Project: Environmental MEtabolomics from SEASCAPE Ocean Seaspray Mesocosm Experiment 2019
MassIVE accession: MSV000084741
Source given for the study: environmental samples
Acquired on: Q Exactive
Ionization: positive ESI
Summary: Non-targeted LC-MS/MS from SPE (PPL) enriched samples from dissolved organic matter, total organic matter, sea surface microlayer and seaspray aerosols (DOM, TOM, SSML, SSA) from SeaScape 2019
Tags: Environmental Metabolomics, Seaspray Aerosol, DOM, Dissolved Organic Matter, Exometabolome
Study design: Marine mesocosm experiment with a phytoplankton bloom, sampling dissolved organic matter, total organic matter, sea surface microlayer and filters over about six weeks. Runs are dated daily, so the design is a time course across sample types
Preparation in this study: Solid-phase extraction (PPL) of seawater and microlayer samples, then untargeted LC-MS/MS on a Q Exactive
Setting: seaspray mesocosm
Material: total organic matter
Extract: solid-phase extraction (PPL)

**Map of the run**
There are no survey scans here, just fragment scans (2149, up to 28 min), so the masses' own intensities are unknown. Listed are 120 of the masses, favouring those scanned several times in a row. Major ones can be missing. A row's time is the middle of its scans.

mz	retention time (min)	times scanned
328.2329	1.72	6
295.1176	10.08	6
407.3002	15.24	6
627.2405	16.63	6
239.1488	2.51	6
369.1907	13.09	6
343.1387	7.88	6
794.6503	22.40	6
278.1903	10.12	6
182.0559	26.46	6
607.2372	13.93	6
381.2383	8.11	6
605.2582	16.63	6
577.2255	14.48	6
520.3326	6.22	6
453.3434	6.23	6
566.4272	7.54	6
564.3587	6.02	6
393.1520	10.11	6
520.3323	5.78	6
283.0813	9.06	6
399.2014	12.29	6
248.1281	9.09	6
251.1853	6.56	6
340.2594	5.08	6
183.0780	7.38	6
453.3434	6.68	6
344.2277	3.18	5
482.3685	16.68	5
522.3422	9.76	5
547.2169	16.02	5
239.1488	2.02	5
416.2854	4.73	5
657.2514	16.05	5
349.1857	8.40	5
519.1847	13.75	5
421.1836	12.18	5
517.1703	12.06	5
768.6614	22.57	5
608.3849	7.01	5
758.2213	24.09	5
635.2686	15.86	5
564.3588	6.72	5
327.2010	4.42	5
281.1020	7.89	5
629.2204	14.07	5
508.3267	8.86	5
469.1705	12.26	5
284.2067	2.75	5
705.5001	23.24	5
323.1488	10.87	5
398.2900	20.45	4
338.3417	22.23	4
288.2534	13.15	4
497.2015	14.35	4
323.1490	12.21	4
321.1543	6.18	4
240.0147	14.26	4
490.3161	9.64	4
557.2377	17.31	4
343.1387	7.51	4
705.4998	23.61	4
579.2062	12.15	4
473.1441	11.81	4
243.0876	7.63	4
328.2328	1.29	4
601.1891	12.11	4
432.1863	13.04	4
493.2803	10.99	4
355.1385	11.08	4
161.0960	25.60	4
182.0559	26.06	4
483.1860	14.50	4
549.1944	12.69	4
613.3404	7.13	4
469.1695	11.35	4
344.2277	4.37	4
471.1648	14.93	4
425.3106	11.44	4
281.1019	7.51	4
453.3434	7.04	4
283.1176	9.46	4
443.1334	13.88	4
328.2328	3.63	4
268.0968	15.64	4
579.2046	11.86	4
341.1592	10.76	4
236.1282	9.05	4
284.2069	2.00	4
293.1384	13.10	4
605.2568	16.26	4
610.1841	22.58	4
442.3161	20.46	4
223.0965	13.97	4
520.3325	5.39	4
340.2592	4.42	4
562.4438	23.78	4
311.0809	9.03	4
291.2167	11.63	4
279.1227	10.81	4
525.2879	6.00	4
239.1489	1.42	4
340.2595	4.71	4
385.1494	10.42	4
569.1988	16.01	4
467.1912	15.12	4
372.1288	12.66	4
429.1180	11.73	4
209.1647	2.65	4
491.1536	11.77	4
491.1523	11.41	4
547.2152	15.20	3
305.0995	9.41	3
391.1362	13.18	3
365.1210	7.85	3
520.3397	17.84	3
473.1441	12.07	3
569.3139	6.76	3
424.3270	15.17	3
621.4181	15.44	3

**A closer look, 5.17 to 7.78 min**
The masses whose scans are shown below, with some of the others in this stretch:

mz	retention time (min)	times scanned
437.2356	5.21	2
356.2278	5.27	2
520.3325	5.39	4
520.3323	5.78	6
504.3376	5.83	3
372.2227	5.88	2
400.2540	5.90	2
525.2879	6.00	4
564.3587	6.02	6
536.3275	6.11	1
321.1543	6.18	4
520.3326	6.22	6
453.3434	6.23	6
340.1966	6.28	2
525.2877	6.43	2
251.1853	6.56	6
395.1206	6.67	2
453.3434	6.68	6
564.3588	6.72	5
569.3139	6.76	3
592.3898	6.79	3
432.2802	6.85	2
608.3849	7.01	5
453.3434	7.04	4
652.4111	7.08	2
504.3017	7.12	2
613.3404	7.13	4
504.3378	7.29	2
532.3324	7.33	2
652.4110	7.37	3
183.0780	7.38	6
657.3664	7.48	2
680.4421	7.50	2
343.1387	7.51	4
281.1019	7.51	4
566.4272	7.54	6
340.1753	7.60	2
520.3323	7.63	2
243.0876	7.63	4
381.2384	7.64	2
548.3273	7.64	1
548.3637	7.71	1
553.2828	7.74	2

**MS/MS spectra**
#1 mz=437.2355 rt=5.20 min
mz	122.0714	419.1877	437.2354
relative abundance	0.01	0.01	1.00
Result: Ion formula probably C18H38NaO10+. This ion alone may not settle the call.

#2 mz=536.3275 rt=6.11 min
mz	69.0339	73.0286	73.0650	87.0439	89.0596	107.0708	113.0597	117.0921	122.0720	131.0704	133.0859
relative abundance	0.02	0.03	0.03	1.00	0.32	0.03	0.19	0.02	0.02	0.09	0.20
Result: C22H50NO13+; most likely C22H46O13 as [M+NH4]+. No structure assigned.
Peak formulas, by exact mass:
- 87.0439 = C4H7O2+
- 89.0596 = C4H9O2+
- 113.0597 = C6H9O2+
- 131.0704 = C6H11O3+
- 133.0859 = C6H13O3+

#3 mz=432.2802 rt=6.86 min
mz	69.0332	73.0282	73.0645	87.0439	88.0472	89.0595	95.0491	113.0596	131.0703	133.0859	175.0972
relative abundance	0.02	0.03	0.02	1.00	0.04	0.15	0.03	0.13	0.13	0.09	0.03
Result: [M+NH4]+ of C18H38O10; probably Nonaethylene glycol, OCCOCCOCCOCCOCCOCCOCCOCCOCCO or a near isomer.
Chance of each structure for C18H38O10 [M+NH4]+:
- Nonaethylene glycol, OCCOCCOCCOCCOCCOCCOCCOCCOCCO: 0.39
- none of these: 0.61
Peak formulas, by exact mass:
- 87.0439 = C4H7O2+
- 89.0595 = C4H9O2+
- 113.0596 = C6H9O2+
- 131.0703 = C6H11O3+
- 133.0859 = C6H13O3+

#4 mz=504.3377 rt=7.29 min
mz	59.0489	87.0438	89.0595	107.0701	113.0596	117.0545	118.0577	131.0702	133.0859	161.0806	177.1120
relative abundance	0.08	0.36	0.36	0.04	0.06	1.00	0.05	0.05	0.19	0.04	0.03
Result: C22H50NO11+; most likely C22H46O11 as [M+NH4]+. No structure assigned. Class: Organooxygen compounds.
Chance of each structure for C22H46O11 [M+NH4]+:
- CC(O)COC(C)COCCOCCOCCOCCOCCOCCOCCOCCO (in silico): 0.09
- CC(CO)OCC(C)OCCOCCOCCOCCOCCOCCOCCOCCO (in silico): 0.05
- none of these: 0.86
Peak formulas, by exact mass:
- 59.0489 = C3H7O+
- 87.0438 = C4H7O2+
- 89.0595 = C4H9O2+
- 113.0596 = C6H9O2+
- 117.0545 = C5H9O3+
- 131.0702 = C6H11O3+
- 133.0859 = C6H13O3+
- 161.0806 = C7H13O4+

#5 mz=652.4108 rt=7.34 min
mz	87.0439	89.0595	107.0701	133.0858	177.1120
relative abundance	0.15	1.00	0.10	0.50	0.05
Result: [M+NH4]+ of C28H58O15, probably HO-PEG14-OH, OCCOCCOCCOCCOCCOCCOCCOCCOCCOCCOCCOCCOCCOCCO. Class: Organooxygen compounds.
Chance of each structure for C28H58O15 [M+NH4]+:
- HO-PEG14-OH, OCCOCCOCCOCCOCCOCCOCCOCCOCCOCCOCCOCCOCCOCCO: 0.86
- none of these: 0.14
Peak formulas, by exact mass:
- 87.0439 = C4H7O2+
- 89.0595 = C4H9O2+ (*CCOCCO)
- 107.0701 = C4H11O3+ (*OCCOCCO)
- 133.0858 = C6H13O3+ (*CCOCCOCCO)
- 177.1120 = C8H17O4+ (*CCOCCOCCOCCO)

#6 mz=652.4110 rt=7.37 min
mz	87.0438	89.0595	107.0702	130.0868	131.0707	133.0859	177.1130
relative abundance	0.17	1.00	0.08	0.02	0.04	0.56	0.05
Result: [M+NH4]+ of C28H58O15, probably HO-PEG14-OH, OCCOCCOCCOCCOCCOCCOCCOCCOCCOCCOCCOCCOCCOCCO.
Chance of each structure for C28H58O15 [M+NH4]+:
- HO-PEG14-OH, OCCOCCOCCOCCOCCOCCOCCOCCOCCOCCOCCOCCOCCOCCO: 0.86
- none of these: 0.14
Peak formulas, by exact mass:
- 87.0438 = C4H7O2+
- 89.0595 = C4H9O2+ (*CCOCCO)
- 107.0702 = C4H11O3+ (*OCCOCCO)
- 133.0859 = C6H13O3+ (*CCOCCOCCO)
- 177.1130 = C8H17O4+ (*CCOCCOCCOCCO)

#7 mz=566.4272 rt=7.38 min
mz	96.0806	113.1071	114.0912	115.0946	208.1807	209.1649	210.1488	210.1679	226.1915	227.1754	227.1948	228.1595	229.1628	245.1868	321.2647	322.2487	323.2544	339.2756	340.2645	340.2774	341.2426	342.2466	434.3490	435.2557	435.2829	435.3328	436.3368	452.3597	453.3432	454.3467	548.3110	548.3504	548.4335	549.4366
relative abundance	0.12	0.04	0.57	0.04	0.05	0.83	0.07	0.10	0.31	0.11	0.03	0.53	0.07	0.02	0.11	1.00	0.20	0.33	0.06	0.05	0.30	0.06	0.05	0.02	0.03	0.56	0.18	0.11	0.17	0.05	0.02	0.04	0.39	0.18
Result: Ion formula probably C30H56N5O5+.
Chance of each structure for C30H55N5O5 [M+H]+:
- O=C1CCCCCNC(=O)CCCCCNC(=O)CCCCCNC(=O)CCCCCNC(=O)CCCCCN1: 0.11
- N#CCCCCCNC(=O)CCCCCNC(=O)CCCCCNC(=O)CCCCCNC(=O)CCCCCO (in silico): 0.07
- none of these: 0.82
Peak formulas, by exact mass:
- 96.0806 = C6H10N+
- 114.0912 = C6H12NO+
- 208.1807 = C12H22N3+
- 209.1649 = C12H21N2O+
- 210.1488 = C12H20NO2+
- 226.1915 = C12H24N3O+
- 227.1754 = C12H23N2O2+
- 228.1595 = C12H22NO3+
- 321.2647 = C18H33N4O+
- 322.2487 = C18H32N3O2+
- 339.2756 = C18H35N4O2+
- 341.2426 = C18H33N2O4+
- 434.3490 = C24H44N5O2+ loss of C6H12O3
- 435.3328 = C24H43N4O3+ loss of C6H13NO2
- 452.3597 = C24H46N5O3+ loss of C6H10O2
- 453.3432 = C24H45N4O4+ loss of C6H11NO

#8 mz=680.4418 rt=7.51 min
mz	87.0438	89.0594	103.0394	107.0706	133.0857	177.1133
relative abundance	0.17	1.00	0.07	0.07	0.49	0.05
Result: C30H66NO15+; most likely C30H62O15 as [M+NH4]+. No structure assigned.
Chance of each structure for C30H62O15 [M+NH4]+:
- CCOCCOCCOCCOCCOCCOCCOCCOCCOCCOCCOCCOCCOCCOCCO: 0.43
- OCCOCCOCCOCCOCCOCCOCCCCOCCOCCOCCOCCOCCOCCOCCO: 0.17
- none of these: 0.40
Peak formulas, by exact mass:
- 87.0438 = C4H7O2+
- 89.0594 = C4H9O2+
- 103.0394 = C4H7O3+
- 107.0706 = C4H11O3+
- 133.0857 = C6H13O3+

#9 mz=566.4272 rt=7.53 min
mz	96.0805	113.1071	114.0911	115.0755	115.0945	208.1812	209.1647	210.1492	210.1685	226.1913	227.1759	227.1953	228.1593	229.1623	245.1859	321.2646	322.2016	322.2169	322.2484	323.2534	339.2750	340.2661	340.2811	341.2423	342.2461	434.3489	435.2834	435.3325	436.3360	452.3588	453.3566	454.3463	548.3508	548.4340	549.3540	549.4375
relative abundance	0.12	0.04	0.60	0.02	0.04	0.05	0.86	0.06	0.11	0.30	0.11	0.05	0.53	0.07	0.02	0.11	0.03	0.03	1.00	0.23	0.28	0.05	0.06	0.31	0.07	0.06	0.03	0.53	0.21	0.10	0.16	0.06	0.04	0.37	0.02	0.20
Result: Ion formula probably C30H56N5O5+.
Chance of each structure for C30H55N5O5 [M+H]+:
- O=C1CCCCCNC(=O)CCCCCNC(=O)CCCCCNC(=O)CCCCCNC(=O)CCCCCN1: 0.11
- N#CCCCCCNC(=O)CCCCCNC(=O)CCCCCNC(=O)CCCCCNC(=O)CCCCCO (in silico): 0.07
- none of these: 0.82
Peak formulas, by exact mass:
- 96.0805 = C6H10N+
- 113.1071 = C6H13N2+
- 114.0911 = C6H12NO+
- 208.1812 = C12H22N3+
- 209.1647 = C12H21N2O+
- 210.1492 = C12H20NO2+
- 226.1913 = C12H24N3O+
- 227.1759 = C12H23N2O2+
- 228.1593 = C12H22NO3+
- 321.2646 = C18H33N4O+
- 322.2484 = C18H32N3O2+
- 339.2750 = C18H35N4O2+
- 341.2423 = C18H33N2O4+
- 434.3489 = C24H44N5O2+ loss of C6H12O3
- 435.3325 = C24H43N4O3+ loss of C6H13NO2
- 452.3588 = C24H46N5O3+ loss of C6H10O2
- 453.3566 = C27H49O5+ loss of C3H7N5

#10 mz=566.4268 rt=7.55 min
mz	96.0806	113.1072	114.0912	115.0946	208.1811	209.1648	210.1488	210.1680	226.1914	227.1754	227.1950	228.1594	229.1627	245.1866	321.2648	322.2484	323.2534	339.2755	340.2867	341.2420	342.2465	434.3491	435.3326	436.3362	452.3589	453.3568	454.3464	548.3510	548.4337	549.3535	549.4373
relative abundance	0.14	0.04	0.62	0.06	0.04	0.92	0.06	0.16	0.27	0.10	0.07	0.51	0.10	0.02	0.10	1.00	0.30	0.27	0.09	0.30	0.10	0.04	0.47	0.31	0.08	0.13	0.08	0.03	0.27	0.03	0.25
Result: Ion formula probably C30H56N5O5+.
Chance of each structure for C30H55N5O5 [M+H]+:
- O=C1CCCCCNC(=O)CCCCCNC(=O)CCCCCNC(=O)CCCCCNC(=O)CCCCCN1: 0.11
- N#CCCCCCNC(=O)CCCCCNC(=O)CCCCCNC(=O)CCCCCNC(=O)CCCCCO (in silico): 0.07
- none of these: 0.82
Peak formulas, by exact mass:
- 96.0806 = C6H10N+
- 114.0912 = C6H12NO+
- 208.1811 = C12H22N3+
- 209.1648 = C12H21N2O+
- 210.1488 = C12H20NO2+
- 226.1914 = C12H24N3O+
- 227.1754 = C12H23N2O2+
- 228.1594 = C12H22NO3+
- 321.2648 = C18H33N4O+
- 322.2484 = C18H32N3O2+
- 339.2755 = C18H35N4O2+
- 341.2420 = C16H31N5O3+•
- 435.3326 = C24H43N4O3+ loss of C6H13NO2
- 452.3589 = C24H46N5O3+ loss of C6H10O2
- 453.3568 = C27H49O5+ loss of C3H7N5

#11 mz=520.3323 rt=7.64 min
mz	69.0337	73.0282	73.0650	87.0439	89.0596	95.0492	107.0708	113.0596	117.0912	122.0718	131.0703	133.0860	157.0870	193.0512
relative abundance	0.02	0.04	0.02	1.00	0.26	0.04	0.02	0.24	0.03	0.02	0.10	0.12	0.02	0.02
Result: [M+NH4]+ of C22H46O12, probably undecaethylene glycol, OCCOCCOCCOCCOCCOCCOCCOCCOCCOCCOCCO.
Chance of each structure for C22H46O12 [M+NH4]+:
- undecaethylene glycol, OCCOCCOCCOCCOCCOCCOCCOCCOCCOCCOCCO: 0.70
- none of these: 0.30
Peak formulas, by exact mass:
- 87.0439 = C4H7O2+
- 89.0596 = C4H9O2+ (*CCOCCO)
- 95.0492 = C6H7O+
- 113.0596 = C6H9O2+
- 131.0703 = C6H11O3+
- 133.0860 = C6H13O3+ (*CCOCCOCCO)

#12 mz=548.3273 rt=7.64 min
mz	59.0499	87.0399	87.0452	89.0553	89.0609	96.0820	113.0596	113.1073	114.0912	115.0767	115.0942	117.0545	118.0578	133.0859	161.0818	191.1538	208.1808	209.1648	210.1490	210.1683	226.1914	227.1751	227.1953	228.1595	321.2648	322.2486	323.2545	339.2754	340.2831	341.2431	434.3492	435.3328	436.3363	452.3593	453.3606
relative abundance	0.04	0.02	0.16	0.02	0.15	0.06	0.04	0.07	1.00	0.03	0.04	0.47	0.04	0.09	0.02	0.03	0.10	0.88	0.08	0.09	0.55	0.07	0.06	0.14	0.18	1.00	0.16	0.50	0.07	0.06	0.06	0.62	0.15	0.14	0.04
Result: Ion formula probably C23H50NO13+.

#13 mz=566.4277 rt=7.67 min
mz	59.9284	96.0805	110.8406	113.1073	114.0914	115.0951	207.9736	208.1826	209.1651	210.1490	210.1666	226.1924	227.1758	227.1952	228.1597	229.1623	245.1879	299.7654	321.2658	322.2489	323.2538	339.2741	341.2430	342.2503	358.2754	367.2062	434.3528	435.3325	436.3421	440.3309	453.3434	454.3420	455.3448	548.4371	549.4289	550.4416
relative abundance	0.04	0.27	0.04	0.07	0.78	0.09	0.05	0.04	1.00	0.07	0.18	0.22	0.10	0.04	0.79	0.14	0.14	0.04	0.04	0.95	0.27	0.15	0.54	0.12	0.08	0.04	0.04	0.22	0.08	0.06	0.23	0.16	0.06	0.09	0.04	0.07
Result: Ion formula probably C30H56N5O5+.
Chance of each structure for C30H55N5O5 [M+H]+:
- O=C1CCCCCNC(=O)CCCCCNC(=O)CCCCCNC(=O)CCCCCNC(=O)CCCCCN1: 0.11
- N#CCCCCCNC(=O)CCCCCNC(=O)CCCCCNC(=O)CCCCCNC(=O)CCCCCO (in silico): 0.07
- none of these: 0.82
Peak formulas, by exact mass:
- 96.0805 = C6H10N+
- 113.1073 = C6H13N2+
- 114.0914 = C6H12NO+
- 209.1651 = C12H21N2O+
- 210.1490 = C12H20NO2+
- 227.1758 = C12H23N2O2+
- 228.1597 = C12H22NO3+
- 245.1879 = C15H23N3+•
- 322.2489 = C18H32N3O2+
- 341.2430 = C18H33N2O4+
- 342.2503 = C16H32N5O3+
- 434.3528 = C29H44N3+
- 435.3325 = C24H43N4O3+ loss of C6H13NO2
- 453.3434 = C24H45N4O4+ loss of C6H11NO
- 454.3420 = C28H44N3O2+

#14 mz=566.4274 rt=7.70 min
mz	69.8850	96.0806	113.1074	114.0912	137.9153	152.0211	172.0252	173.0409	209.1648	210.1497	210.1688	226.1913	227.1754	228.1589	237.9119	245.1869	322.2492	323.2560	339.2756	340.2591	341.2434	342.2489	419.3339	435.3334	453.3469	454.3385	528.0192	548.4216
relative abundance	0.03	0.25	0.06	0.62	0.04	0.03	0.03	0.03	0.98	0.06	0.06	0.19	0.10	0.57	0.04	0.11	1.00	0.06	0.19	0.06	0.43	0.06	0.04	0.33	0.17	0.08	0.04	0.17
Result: Ion formula probably C30H56N5O5+.
Chance of each structure for C30H55N5O5 [M+H]+:
- O=C1CCCCCNC(=O)CCCCCNC(=O)CCCCCNC(=O)CCCCCNC(=O)CCCCCN1: 0.11
- N#CCCCCCNC(=O)CCCCCNC(=O)CCCCCNC(=O)CCCCCNC(=O)CCCCCO (in silico): 0.07
- none of these: 0.82
Peak formulas, by exact mass:
- 96.0806 = C6H10N+
- 113.1074 = C6H13N2+
- 114.0912 = C6H12NO+
- 209.1648 = C12H21N2O+
- 210.1497 = C12H20NO2+
- 226.1913 = C12H24N3O+
- 227.1754 = C12H23N2O2+
- 228.1589 = C12H22NO3+
- 322.2492 = C18H32N3O2+
- 339.2756 = C18H35N4O2+
- 340.2591 = C18H34N3O3+
- 341.2434 = C18H33N2O4+
- 435.3334 = C24H43N4O3+ loss of C6H13NO2
- 453.3469 = C29H45N2O2+
- 454.3385 = C23H44N5O4+ loss of C7H12O

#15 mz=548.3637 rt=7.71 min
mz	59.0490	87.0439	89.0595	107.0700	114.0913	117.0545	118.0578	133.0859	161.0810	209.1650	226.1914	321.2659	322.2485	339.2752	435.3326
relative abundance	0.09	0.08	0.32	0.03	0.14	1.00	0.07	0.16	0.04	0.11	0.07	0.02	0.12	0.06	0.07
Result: Ion formula probably C24H54NO12+. The call may need more than this one scan.
Peak formulas, by exact mass:
- 59.0490 = C3H7O+
- 87.0439 = C4H7O2+
- 89.0595 = C4H9O2+
- 117.0545 = C5H9O3+
- 133.0859 = C6H13O3+
- 161.0810 = C7H13O4+
- 435.3326 = C23H47O7+

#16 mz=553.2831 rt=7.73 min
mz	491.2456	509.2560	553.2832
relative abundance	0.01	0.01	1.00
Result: Tentatively COC(=O)COCCOCCOCCOCCOCCOCCOCCOCCOCCOCCO (C23H46O13, [M+Na]+). This ion alone may not settle the call.
Peak formulas, by exact mass:
- 491.2456 = C21H40NaO11+ loss of C2H6O2
- 509.2560 = C21H42NaO12+ loss of C2H4O
- 553.2832 = C23H46NaO13+ (precursor)

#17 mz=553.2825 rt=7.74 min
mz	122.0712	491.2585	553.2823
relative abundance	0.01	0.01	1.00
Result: The ion is C23H46NaO13+. This ion alone may not settle the call.

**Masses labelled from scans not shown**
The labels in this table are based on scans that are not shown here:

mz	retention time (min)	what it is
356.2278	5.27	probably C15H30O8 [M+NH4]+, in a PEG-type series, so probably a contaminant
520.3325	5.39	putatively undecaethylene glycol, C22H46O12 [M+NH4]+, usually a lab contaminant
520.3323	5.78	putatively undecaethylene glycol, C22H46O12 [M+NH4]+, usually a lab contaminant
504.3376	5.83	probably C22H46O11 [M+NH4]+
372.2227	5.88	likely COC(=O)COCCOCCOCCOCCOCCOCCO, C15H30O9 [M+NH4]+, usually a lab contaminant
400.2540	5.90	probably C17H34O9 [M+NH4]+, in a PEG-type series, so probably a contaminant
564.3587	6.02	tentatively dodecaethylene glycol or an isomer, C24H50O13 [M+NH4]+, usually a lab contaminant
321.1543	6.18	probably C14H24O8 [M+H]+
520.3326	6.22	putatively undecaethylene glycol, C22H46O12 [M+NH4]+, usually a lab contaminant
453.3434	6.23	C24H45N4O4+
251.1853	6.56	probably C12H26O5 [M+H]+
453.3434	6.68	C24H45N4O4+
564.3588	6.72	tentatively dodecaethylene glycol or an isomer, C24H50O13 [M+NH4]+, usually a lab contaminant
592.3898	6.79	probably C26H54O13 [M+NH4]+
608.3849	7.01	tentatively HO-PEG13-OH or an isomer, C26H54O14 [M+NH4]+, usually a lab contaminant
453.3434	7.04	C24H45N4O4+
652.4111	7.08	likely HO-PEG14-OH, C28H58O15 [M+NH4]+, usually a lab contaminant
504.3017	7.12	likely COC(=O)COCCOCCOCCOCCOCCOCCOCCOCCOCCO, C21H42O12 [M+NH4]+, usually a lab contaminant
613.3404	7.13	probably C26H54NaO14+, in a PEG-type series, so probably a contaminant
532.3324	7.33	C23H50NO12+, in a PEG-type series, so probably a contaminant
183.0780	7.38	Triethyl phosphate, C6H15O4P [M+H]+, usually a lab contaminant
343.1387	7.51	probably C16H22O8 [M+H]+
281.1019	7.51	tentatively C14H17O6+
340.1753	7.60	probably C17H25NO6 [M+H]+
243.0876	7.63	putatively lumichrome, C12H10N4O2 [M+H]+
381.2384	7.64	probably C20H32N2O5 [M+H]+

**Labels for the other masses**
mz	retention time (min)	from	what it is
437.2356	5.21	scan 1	tentatively C18H38NaO10+
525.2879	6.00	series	likely an ethoxylated polymer, in a series with steps of C2H4O
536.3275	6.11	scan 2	probably C22H46O13 [M+NH4]+
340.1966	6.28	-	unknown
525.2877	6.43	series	likely an ethoxylated polymer, in a series with steps of C2H4O
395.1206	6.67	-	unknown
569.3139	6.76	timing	probably [M+Na]+ of the molecule that gives 564.3588 (tentatively dodecaethylene glycol or an isomer), usually a lab contaminant
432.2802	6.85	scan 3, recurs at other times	likely Nonaethylene glycol or an isomer, C18H38O10 [M+NH4]+, usually a lab contaminant (perhaps background, or a peak's tail)
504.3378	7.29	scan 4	probably C22H46O11 [M+NH4]+
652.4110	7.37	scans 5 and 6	likely HO-PEG14-OH, C28H58O15 [M+NH4]+, usually a lab contaminant
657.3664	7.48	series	likely an ethoxylated polymer, in a series with steps of C2H4O
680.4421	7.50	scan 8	probably C30H62O15 [M+NH4]+
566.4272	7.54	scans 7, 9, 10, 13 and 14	tentatively C30H56N5O5+
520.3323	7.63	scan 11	likely undecaethylene glycol, C22H46O12 [M+NH4]+, usually a lab contaminant
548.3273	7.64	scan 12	tentatively C23H50NO13+, in a PEG-type series, so probably a contaminant
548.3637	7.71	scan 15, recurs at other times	tentatively C24H54NO12+ (perhaps background, or a peak's tail)
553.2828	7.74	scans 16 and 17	tentatively COC(=O)COCCOCCOCCOCCOCCOCCOCCOCCOCCOCCO, C23H46O13 [M+Na]+, usually a lab contaminant

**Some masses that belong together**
- At 6.72 min, 2 masses probably come from one molecule, tentatively dodecaethylene glycol or an isomer (C24H50O13), usually a lab contaminant: 564.3588 [M+NH4]+ and 569.3139 [M+Na]+.